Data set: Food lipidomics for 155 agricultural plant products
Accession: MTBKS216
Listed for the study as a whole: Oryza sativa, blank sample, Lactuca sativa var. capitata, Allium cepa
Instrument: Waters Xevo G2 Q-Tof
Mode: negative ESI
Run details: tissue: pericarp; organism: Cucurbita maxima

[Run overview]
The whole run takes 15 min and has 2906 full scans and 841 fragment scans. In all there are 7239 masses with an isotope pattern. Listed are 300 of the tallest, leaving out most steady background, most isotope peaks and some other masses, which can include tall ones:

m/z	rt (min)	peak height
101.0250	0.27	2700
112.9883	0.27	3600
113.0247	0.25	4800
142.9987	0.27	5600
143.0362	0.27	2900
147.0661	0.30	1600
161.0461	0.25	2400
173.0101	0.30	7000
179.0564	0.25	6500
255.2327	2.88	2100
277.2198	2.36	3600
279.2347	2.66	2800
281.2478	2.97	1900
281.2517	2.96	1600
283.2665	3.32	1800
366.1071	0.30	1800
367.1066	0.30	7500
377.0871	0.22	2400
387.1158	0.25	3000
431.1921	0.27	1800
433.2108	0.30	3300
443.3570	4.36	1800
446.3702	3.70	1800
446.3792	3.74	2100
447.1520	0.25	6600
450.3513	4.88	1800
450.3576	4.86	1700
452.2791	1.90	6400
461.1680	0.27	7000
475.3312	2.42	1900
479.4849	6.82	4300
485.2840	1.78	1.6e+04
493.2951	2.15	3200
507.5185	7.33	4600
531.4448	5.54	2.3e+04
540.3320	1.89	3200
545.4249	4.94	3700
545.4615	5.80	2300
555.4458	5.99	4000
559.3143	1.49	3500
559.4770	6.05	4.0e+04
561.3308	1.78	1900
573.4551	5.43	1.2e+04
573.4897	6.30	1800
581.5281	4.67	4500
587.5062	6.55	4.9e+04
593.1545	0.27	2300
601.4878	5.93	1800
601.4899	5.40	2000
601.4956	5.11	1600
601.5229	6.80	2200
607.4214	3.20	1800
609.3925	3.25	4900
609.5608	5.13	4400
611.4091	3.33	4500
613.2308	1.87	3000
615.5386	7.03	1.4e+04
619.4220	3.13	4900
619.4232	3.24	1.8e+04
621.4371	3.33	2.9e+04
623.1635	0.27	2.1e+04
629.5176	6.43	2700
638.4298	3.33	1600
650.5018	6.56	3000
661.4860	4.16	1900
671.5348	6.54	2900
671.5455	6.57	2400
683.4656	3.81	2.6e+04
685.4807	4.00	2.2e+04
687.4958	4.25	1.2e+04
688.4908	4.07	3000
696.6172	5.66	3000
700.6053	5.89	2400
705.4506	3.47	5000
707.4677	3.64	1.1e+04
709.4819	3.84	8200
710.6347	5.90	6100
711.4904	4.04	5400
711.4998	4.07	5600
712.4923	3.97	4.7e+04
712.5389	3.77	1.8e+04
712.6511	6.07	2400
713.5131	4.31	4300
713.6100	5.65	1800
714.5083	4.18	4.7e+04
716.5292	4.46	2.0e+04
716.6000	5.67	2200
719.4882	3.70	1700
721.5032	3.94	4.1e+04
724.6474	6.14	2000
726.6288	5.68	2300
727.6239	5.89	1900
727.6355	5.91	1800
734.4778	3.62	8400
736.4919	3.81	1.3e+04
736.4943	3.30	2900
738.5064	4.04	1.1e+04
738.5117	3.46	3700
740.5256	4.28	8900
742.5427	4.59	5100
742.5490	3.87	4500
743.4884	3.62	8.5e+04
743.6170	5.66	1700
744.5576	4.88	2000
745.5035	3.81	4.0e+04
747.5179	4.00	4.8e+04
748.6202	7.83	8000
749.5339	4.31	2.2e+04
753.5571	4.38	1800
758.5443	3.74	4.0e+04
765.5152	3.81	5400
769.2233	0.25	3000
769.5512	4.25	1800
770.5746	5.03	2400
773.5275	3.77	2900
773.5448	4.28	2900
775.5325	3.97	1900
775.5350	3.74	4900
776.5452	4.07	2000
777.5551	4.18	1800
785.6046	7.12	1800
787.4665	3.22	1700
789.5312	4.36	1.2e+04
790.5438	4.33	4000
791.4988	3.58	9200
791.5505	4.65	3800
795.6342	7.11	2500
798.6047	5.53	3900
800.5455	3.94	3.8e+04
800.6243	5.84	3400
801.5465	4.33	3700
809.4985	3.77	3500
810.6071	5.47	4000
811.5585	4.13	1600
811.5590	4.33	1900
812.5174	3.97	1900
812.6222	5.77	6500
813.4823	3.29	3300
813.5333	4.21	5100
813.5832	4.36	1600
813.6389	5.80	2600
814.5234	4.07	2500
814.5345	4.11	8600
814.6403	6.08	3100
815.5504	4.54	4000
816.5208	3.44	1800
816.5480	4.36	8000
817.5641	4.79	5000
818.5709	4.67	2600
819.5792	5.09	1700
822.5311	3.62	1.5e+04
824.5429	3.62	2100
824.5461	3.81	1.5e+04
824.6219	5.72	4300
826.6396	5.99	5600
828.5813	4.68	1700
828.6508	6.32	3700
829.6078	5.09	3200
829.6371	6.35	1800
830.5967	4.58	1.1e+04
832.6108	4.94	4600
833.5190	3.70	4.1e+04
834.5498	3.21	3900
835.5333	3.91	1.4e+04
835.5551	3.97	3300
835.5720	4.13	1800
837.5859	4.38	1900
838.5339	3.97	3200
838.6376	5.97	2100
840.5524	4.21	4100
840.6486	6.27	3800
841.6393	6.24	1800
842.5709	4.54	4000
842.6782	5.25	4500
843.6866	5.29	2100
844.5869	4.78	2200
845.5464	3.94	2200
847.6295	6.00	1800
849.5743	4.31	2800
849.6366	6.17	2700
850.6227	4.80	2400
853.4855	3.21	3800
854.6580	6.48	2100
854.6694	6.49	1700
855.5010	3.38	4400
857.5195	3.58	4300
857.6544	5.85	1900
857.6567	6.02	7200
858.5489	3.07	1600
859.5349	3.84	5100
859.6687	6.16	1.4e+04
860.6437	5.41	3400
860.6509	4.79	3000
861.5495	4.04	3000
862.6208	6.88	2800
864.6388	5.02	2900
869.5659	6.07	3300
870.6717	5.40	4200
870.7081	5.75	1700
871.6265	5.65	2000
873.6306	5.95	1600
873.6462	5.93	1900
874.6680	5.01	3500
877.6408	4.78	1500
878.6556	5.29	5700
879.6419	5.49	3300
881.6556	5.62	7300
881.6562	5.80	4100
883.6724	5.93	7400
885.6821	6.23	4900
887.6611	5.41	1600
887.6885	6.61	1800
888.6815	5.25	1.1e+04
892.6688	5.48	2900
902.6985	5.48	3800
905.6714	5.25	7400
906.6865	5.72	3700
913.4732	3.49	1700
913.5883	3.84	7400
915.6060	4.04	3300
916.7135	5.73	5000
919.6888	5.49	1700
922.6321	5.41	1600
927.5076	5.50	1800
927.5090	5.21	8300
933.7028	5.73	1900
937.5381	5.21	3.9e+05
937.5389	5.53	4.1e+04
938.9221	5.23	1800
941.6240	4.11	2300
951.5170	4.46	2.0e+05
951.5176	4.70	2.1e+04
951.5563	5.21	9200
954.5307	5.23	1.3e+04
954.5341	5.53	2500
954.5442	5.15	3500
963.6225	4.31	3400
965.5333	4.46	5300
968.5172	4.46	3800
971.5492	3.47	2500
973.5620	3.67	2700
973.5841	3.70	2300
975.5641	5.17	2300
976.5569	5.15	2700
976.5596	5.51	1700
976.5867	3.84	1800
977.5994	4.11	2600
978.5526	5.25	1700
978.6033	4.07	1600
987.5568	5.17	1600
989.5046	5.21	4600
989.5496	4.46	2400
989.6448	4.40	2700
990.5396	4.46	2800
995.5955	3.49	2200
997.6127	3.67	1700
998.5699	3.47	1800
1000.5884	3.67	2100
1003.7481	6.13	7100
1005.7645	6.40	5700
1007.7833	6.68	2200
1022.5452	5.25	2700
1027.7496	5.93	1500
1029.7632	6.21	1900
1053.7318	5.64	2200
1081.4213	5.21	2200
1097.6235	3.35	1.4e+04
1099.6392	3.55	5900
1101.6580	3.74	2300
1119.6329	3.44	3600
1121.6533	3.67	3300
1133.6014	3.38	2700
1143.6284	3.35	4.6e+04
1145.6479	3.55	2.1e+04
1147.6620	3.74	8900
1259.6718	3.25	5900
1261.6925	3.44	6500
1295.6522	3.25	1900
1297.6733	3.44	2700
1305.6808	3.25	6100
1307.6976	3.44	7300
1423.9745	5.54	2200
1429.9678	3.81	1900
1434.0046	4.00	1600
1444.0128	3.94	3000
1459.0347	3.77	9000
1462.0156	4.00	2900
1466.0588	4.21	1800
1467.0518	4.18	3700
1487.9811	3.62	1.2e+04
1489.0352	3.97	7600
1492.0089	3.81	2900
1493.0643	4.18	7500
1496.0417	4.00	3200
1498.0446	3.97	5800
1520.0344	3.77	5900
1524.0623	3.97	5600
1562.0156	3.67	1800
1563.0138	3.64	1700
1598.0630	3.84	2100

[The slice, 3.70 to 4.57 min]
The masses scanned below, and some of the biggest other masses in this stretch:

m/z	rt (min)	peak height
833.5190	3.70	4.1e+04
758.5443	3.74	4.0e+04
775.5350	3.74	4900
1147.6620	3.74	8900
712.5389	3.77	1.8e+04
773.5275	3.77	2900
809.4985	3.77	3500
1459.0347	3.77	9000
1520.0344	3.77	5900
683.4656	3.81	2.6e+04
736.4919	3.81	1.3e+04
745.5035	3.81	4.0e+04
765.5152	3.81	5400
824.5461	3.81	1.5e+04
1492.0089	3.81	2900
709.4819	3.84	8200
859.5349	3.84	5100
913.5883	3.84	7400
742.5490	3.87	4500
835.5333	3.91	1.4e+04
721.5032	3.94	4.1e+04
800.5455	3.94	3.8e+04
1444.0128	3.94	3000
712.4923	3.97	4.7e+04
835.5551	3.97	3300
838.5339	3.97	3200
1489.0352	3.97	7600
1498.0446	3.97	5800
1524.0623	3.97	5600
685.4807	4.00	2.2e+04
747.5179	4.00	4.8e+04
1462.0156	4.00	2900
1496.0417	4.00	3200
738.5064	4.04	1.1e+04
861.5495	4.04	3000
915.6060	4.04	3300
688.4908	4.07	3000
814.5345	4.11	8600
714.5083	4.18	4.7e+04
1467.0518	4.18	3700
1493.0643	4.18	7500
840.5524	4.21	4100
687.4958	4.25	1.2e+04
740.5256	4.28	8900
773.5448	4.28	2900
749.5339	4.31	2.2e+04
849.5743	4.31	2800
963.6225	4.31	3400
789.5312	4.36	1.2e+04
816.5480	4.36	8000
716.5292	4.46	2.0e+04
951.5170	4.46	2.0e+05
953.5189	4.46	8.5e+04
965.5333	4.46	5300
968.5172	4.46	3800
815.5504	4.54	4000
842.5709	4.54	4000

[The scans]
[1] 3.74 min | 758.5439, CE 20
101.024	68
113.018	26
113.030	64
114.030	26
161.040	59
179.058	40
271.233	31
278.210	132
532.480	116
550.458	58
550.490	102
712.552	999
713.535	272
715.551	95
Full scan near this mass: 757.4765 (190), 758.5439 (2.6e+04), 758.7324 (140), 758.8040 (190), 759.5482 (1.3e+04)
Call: Composition C41H76NO11-; not identified further. A better scan would help confirm this.

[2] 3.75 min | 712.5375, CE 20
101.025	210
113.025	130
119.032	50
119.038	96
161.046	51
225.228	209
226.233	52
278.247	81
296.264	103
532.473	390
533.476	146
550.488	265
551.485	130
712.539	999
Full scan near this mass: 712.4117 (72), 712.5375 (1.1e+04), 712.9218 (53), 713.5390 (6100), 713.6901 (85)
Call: A weak lead: HexCer 34:2;O3, C40H75NO9, [M-H]-. (p = 0.52).
Peaks:
  712.539: C40H74NO9- (precursor)
  551.485: C38H63O2-
  550.488: C34H64NO4-
  532.473: C34H62NO3-
  278.247: C18H32NO-
  161.046: C6H9O5-
  119.038: C7H5NO-•
  113.025: C5H5O3-
  101.025: C4H5O3-

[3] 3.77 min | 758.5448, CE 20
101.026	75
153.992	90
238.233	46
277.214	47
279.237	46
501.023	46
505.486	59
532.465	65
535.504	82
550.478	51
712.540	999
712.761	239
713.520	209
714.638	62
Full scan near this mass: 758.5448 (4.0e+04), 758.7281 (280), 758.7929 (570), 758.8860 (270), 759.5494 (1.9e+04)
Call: Comes out with scan 2, and the two masses fit one molecule, C40H75NO9, as [M-H]- there and [M+HCOO]- here. The ion is then C41H76NO11-.
Peaks:
  713.520: C40H73O10-
  712.540: C40H74NO9-

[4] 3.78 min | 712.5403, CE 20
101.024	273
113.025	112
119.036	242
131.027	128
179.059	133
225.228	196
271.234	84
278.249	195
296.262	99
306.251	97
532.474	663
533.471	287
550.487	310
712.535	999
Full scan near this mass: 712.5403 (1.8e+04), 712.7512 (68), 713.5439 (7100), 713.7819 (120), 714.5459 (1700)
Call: A weak lead: HexCer 34:2;O3, C40H75NO9, [M-H]-. (p = 0.53).
Peaks:
  712.535: C40H74NO9- (precursor)
  550.487: C34H64NO4-
  533.471: C38H61O-
  532.474: C34H62NO3-
  296.262: C18H34NO2-
  278.249: C18H32NO-
  179.059: C9H9NO3-•
  119.036: C4H7O4-
  113.025: C5H5O3-
  101.024: C4H5O3-

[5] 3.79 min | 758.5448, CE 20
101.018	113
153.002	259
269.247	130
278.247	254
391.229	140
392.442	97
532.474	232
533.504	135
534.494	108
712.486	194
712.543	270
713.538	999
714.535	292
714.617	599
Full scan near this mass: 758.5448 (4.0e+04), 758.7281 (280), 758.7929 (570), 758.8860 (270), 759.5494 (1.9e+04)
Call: Elutes with scan 2, and together they fit one molecule, C40H75NO9, as [M-H]- there and [M+HCOO]- here. The ion is then C41H76NO11-.

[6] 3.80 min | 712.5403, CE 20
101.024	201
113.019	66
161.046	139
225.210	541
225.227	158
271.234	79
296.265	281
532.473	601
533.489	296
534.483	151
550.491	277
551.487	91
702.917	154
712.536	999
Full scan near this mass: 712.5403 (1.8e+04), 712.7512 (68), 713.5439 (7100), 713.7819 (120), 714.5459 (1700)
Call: Probably HexCer 34:2;O3, C40H75NO9, as [M-H]-. (p = 0.76).
Peaks:
  712.536: C40H74NO9- (precursor)
  551.487: C38H63O2-
  534.483: C38H62O-•
  532.473: C34H62NO3-
  161.046: C6H9O5-
  101.024: C4H5O3-

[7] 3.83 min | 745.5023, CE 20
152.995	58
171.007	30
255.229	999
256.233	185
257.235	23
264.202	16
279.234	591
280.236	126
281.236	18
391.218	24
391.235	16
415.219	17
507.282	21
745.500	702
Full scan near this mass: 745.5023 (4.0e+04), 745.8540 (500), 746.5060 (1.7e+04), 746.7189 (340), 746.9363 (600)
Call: Composition C40H74O10P-; not identified further. A better scan would help confirm this.

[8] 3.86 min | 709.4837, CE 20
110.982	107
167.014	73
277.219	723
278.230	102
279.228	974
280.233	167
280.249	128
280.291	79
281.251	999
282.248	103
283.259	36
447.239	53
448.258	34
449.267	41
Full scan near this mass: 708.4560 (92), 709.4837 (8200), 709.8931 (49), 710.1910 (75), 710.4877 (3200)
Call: Composition C40H70O8P-; not identified further. A better scan would help confirm this.

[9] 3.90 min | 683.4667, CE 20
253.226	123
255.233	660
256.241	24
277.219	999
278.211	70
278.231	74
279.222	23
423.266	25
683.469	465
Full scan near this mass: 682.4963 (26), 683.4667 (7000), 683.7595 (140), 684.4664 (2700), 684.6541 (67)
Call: Likely formula C38H69O8P ([M-H]-, ion C38H68O8P-). (p = 0.97). Likely class: Glycerophospholipids.
Candidates for C38H69O8P [M-H]-, with the chance of each:
  CCCCCC=CCC=CCC=CCCCCC(=O)OC(COC(=O)CCCCCCCCCCCCCCC)COP(=O)(O)OC (in silico): 0.10
  CCC=CCC=CCC=CCCCCCCCC(=O)OCC(COP(=O)(O)OC)OC(=O)CCCCCCCCCCCCCCC (in silico): 0.07
  not listed: 0.83
Peaks:
  683.469: C38H68O8P- (precursor)
  277.219: C18H29O2-
  255.233: C16H31O2-

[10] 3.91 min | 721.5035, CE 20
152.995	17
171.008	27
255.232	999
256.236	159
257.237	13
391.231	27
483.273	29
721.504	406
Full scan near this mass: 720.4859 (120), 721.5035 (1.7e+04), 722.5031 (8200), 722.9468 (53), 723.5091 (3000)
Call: phosphatidylglycerol (or its isomer BMP); PG 16:0_16:0; C38H75O10P; [M-H]-.
Peaks:
  721.504: C38H74O10P- (precursor)
  255.232: C16H31O2-

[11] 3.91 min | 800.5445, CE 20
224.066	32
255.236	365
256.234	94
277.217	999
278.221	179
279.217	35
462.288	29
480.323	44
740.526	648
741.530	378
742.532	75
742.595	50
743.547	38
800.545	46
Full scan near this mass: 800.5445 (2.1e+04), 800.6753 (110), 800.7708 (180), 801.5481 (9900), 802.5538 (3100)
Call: Likely formula C42H78NO8P ([M+HCOO]-, ion C43H79NO10P-). (p = 1.00).
Peaks:
  800.545: C43H79NO10P- (precursor)
  741.530: C41H76NO8P-•
  740.526: C41H75NO8P-
  277.217: C18H29O2-

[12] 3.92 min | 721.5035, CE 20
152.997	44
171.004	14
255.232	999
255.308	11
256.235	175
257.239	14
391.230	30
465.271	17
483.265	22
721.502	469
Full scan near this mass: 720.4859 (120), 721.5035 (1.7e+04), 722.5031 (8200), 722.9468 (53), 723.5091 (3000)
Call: Level 3: PG 16:0_16:0 | C38H75O10P | [M-H]-. The spectrum gives chain length, not branching or attachment site.
Peaks:
  721.502: C38H74O10P- (precursor)
  255.232: C16H31O2-
  152.997: C3H6O5P-

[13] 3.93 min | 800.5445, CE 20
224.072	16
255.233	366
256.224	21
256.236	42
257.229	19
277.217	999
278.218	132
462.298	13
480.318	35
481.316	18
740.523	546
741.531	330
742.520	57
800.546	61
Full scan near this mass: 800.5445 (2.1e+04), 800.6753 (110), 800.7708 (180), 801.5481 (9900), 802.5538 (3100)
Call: PC 16:0_18:3, C42H78NO8P, [M+HCOO]-; phosphatidylcholine by its class-specific fragments. Double-bond positions are not determined.
Peaks:
  800.546: C43H79NO10P- (precursor)
  741.531: C41H76NO8P-•
  740.523: C41H75NO8P-
  277.217: C18H29O2-
  255.233: C16H31O2-

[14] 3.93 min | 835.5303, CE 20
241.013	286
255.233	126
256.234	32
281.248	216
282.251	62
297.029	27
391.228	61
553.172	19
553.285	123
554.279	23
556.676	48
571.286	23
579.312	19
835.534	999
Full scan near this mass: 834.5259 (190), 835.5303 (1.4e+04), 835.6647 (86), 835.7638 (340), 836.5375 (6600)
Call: [M-H]- of PI 16:0_18:1, C43H81O13P (rule-based lipid annotation).
Peaks:
  835.534: C43H80O13P- (precursor)
  579.312: C24H52O13P-
  571.286: C25H48O12P-
  281.248: C18H33O2-
  255.233: C16H31O2-

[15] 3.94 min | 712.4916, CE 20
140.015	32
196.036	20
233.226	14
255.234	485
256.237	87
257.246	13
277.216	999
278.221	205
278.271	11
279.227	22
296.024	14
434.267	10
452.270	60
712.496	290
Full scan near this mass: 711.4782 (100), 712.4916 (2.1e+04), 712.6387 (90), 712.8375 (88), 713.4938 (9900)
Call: Level 3: PE 16:0_18:3 | C39H72NO8P | [M-H]-.
Peaks:
  712.496: C39H71NO8P- (precursor)
  277.216: C18H29O2-
  255.234: C16H31O2-

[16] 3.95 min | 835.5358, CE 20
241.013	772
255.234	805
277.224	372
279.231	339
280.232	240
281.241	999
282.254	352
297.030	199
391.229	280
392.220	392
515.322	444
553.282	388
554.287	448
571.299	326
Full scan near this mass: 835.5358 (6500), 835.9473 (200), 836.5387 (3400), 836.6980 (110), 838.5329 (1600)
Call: Likely formula C43H81O13P ([M-H]-, ion C43H80O13P-). (p = 0.99). Likely class: Glycerophospholipids.
Peaks:
  553.282: C25H46O11P-
  515.322: C27H47O9-
  392.220: C22H32O6-•
  391.229: C26H31O3-
  279.231: C18H31O2-
  255.234: C16H31O2-

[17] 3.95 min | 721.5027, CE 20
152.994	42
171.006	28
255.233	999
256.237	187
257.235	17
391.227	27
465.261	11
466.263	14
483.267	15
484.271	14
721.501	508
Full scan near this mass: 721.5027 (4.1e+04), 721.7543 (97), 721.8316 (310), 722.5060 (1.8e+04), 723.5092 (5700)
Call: Lipid PG 16:0_16:0 (C38H75O10P, [M-H]-), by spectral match. Branching and the place of the chain on the backbone are not determined.
Peaks:
  721.501: C38H74O10P- (precursor)
  465.261: C22H42O8P-
  255.233: C16H31O2-
  171.006: C3H8O6P-

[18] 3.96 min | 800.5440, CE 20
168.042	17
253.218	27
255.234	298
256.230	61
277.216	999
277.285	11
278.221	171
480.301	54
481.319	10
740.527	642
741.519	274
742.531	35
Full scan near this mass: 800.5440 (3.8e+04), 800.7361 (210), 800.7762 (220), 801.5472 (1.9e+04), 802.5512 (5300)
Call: Lipid: PC 16:0_18:3 (C42H78NO8P, [M+HCOO]-). Chain lengths come from the fragments; sn-positions and double-bond positions are open.
Peaks:
  740.527: C41H75NO8P-
  277.216: C18H29O2-
  256.230: C15H30NO2-
  255.234: C16H31O2-

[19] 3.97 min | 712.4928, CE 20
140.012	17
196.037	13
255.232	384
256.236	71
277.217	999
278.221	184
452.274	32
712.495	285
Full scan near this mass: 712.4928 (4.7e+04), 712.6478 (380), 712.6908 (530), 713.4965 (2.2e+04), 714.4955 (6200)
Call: phosphatidylethanolamine; PE 16:0_18:3; C39H72NO8P; [M-H]-. Chain lengths come from the fragments; sn-positions and double-bond positions are open.
Peaks:
  712.495: C39H71NO8P- (precursor)
  277.217: C18H29O2-
  255.232: C16H31O2-

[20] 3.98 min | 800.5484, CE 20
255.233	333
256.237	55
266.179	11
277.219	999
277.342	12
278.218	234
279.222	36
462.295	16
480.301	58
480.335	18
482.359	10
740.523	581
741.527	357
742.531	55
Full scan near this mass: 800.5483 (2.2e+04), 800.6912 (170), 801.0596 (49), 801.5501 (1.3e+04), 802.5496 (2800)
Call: PC 16:0_18:3, C42H78NO8P, [M+HCOO]-; phosphatidylcholine by its class-specific fragments.
Peaks:
  741.527: C41H76NO8P-•
  740.523: C41H75NO8P-
  277.219: C18H29O2-
  255.233: C16H31O2-

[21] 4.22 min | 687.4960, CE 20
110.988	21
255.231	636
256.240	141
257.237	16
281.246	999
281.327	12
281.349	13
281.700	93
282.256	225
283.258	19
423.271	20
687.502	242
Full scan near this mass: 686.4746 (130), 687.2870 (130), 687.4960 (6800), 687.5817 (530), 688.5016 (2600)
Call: Best ion formula, uncertain: C38H72O8P-. This ion alone may not settle the call.

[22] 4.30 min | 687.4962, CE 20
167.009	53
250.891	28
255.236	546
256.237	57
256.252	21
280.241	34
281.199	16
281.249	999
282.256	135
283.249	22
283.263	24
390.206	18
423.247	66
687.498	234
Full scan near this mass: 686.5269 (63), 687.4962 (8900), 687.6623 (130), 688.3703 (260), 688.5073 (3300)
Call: [M-H]- of C38H73O8P; a weak lead is CCCCCCC=CCCCCCCCCCC(=O)OC(COC(=O)CCCCCCCCCCCCCCC)COP(=O)(O)OC or something close to it. (p = 0.58).
Peaks:
  687.498: C38H72O8P- (precursor)
  281.249: C18H33O2-

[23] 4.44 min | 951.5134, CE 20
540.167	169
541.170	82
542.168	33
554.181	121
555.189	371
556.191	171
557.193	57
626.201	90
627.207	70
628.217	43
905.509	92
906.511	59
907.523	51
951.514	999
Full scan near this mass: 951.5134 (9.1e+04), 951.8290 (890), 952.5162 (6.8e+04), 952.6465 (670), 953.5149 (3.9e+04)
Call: Precursor loses CO2 to 907.523, CH2O2 to 905.509.

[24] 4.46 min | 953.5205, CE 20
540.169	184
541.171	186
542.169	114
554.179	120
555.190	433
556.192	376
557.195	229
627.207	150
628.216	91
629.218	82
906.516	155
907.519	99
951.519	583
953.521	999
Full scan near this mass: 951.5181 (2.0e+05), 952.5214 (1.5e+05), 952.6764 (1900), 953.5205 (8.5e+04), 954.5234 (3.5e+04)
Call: Precursor loses CH2O2 to 907.519.

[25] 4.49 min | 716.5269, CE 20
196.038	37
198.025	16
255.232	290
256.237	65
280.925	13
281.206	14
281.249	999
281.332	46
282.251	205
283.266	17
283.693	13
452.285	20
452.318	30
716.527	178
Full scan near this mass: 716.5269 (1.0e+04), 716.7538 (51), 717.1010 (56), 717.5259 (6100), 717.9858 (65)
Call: Fragments are those of a phosphatidylethanolamine. Mass fits PE 16:0_18:1, C39H76NO8P, as [M-H]-. Chain lengths come from the fragments; sn-positions and double-bond positions are open.
Peaks:
  716.527: C39H75NO8P- (precursor)
  281.249: C18H33O2-
  255.232: C16H31O2-

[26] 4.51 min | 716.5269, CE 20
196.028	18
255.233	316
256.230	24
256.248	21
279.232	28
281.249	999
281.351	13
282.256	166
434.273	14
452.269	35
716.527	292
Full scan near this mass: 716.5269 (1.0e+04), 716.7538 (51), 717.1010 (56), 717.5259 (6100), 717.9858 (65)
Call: C39H76NO8P, seen as [M-H]-: PE 16:0_18:1.
Peaks:
  716.527: C39H75NO8P- (precursor)
  281.249: C18H33O2-
  255.233: C16H31O2-

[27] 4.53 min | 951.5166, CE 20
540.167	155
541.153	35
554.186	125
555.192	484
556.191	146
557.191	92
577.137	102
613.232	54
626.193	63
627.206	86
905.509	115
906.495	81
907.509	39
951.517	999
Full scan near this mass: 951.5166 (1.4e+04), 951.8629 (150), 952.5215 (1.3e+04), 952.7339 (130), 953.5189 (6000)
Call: Precursor loses CH3NO to 906.495, CH2O2 to 905.509.

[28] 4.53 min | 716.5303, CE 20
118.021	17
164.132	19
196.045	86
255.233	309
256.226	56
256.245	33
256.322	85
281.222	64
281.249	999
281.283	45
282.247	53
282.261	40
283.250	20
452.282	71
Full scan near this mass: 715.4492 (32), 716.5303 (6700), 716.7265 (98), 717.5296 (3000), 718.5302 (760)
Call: Likely formula C39H76NO8P ([M-H]-, ion C39H75NO8P-). (p = 0.96). Likely class: Glycerophospholipids.
Peaks:
  452.282: C21H43NO7P-
  281.249: C18H33O2-
  255.233: C16H31O2-

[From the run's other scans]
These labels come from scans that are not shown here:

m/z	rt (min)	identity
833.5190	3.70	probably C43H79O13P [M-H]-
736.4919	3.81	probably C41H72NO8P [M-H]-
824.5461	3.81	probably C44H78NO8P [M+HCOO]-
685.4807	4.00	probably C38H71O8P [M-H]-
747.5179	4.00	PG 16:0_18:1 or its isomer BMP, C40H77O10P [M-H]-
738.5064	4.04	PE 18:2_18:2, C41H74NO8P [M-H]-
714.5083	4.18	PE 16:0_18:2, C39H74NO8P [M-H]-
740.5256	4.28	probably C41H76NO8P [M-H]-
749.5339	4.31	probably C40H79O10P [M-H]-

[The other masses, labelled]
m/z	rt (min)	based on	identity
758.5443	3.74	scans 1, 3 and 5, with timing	probably [M+HCOO]- of the molecule that gives 712.5389 (likely HexCer 34:2;O3)
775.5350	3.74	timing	probably [M+NO3]- of the molecule that gives 712.5389 (likely HexCer 34:2;O3)
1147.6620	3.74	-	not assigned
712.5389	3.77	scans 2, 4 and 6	likely HexCer 34:2;O3, C40H75NO9 [M-H]-
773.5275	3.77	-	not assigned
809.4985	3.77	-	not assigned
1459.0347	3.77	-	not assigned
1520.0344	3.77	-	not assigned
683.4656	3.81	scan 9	probably C38H69O8P [M-H]-
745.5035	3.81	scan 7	probably C40H74O10P-
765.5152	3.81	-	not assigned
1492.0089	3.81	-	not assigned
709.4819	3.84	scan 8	probably C40H70O8P-
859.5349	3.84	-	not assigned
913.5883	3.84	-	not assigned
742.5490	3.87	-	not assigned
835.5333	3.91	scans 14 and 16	PI 16:0_18:1, C43H81O13P [M-H]-
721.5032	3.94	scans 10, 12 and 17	PG 16:0_16:0 or its isomer BMP, C38H75O10P [M-H]-
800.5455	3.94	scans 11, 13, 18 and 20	PC 16:0_18:3, C42H78NO8P [M+HCOO]-
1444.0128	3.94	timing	probably [2M-H]- of the molecule that gives 721.5032 (PG 16:0_16:0 or its isomer BMP)
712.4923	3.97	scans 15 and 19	PE 16:0_18:3, C39H72NO8P [M-H]-
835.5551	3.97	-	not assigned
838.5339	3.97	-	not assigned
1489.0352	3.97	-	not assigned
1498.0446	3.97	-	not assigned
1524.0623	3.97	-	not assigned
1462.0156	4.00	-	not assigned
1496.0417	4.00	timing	probably [2M-H]- of the molecule that gives 747.5179 (PG 16:0_18:1 or its isomer BMP)
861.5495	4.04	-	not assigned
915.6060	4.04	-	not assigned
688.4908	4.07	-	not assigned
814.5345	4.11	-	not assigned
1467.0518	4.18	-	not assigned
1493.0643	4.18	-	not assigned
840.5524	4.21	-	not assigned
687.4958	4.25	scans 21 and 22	tentatively CCCCCCC=CCCCCCCCCCC(=O)OC(COC(=O)CCCCCCCCCCCCCCC)COP(=O)(O)OC or an isomer, C38H73O8P [M-H]-
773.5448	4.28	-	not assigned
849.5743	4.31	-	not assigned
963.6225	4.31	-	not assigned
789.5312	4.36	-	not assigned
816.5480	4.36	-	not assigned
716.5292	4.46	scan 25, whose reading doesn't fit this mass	not assigned
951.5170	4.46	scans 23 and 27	not assigned
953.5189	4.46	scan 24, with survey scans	probably an isotope peak of 951.5170
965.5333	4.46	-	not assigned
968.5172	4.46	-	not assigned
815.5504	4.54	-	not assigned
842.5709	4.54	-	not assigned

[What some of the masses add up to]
- At 3.77 min, 3 masses probably come from one molecule, likely HexCer 34:2;O3 (C40H75NO9): 712.5389 [M-H]-, 758.5443 [M+HCOO]- and 775.5350 [M+NO3]-.
- At 3.94 min, 2 masses probably come from one molecule, PG 16:0_16:0 or its isomer BMP (C38H75O10P): 721.5032 [M-H]- and 1444.0128 [2M-H]-.
- At 4.00 min, 2 masses probably come from one molecule, PG 16:0_18:1 or its isomer BMP (C40H77O10P): 747.5179 [M-H]- and 1496.0417 [2M-H]-.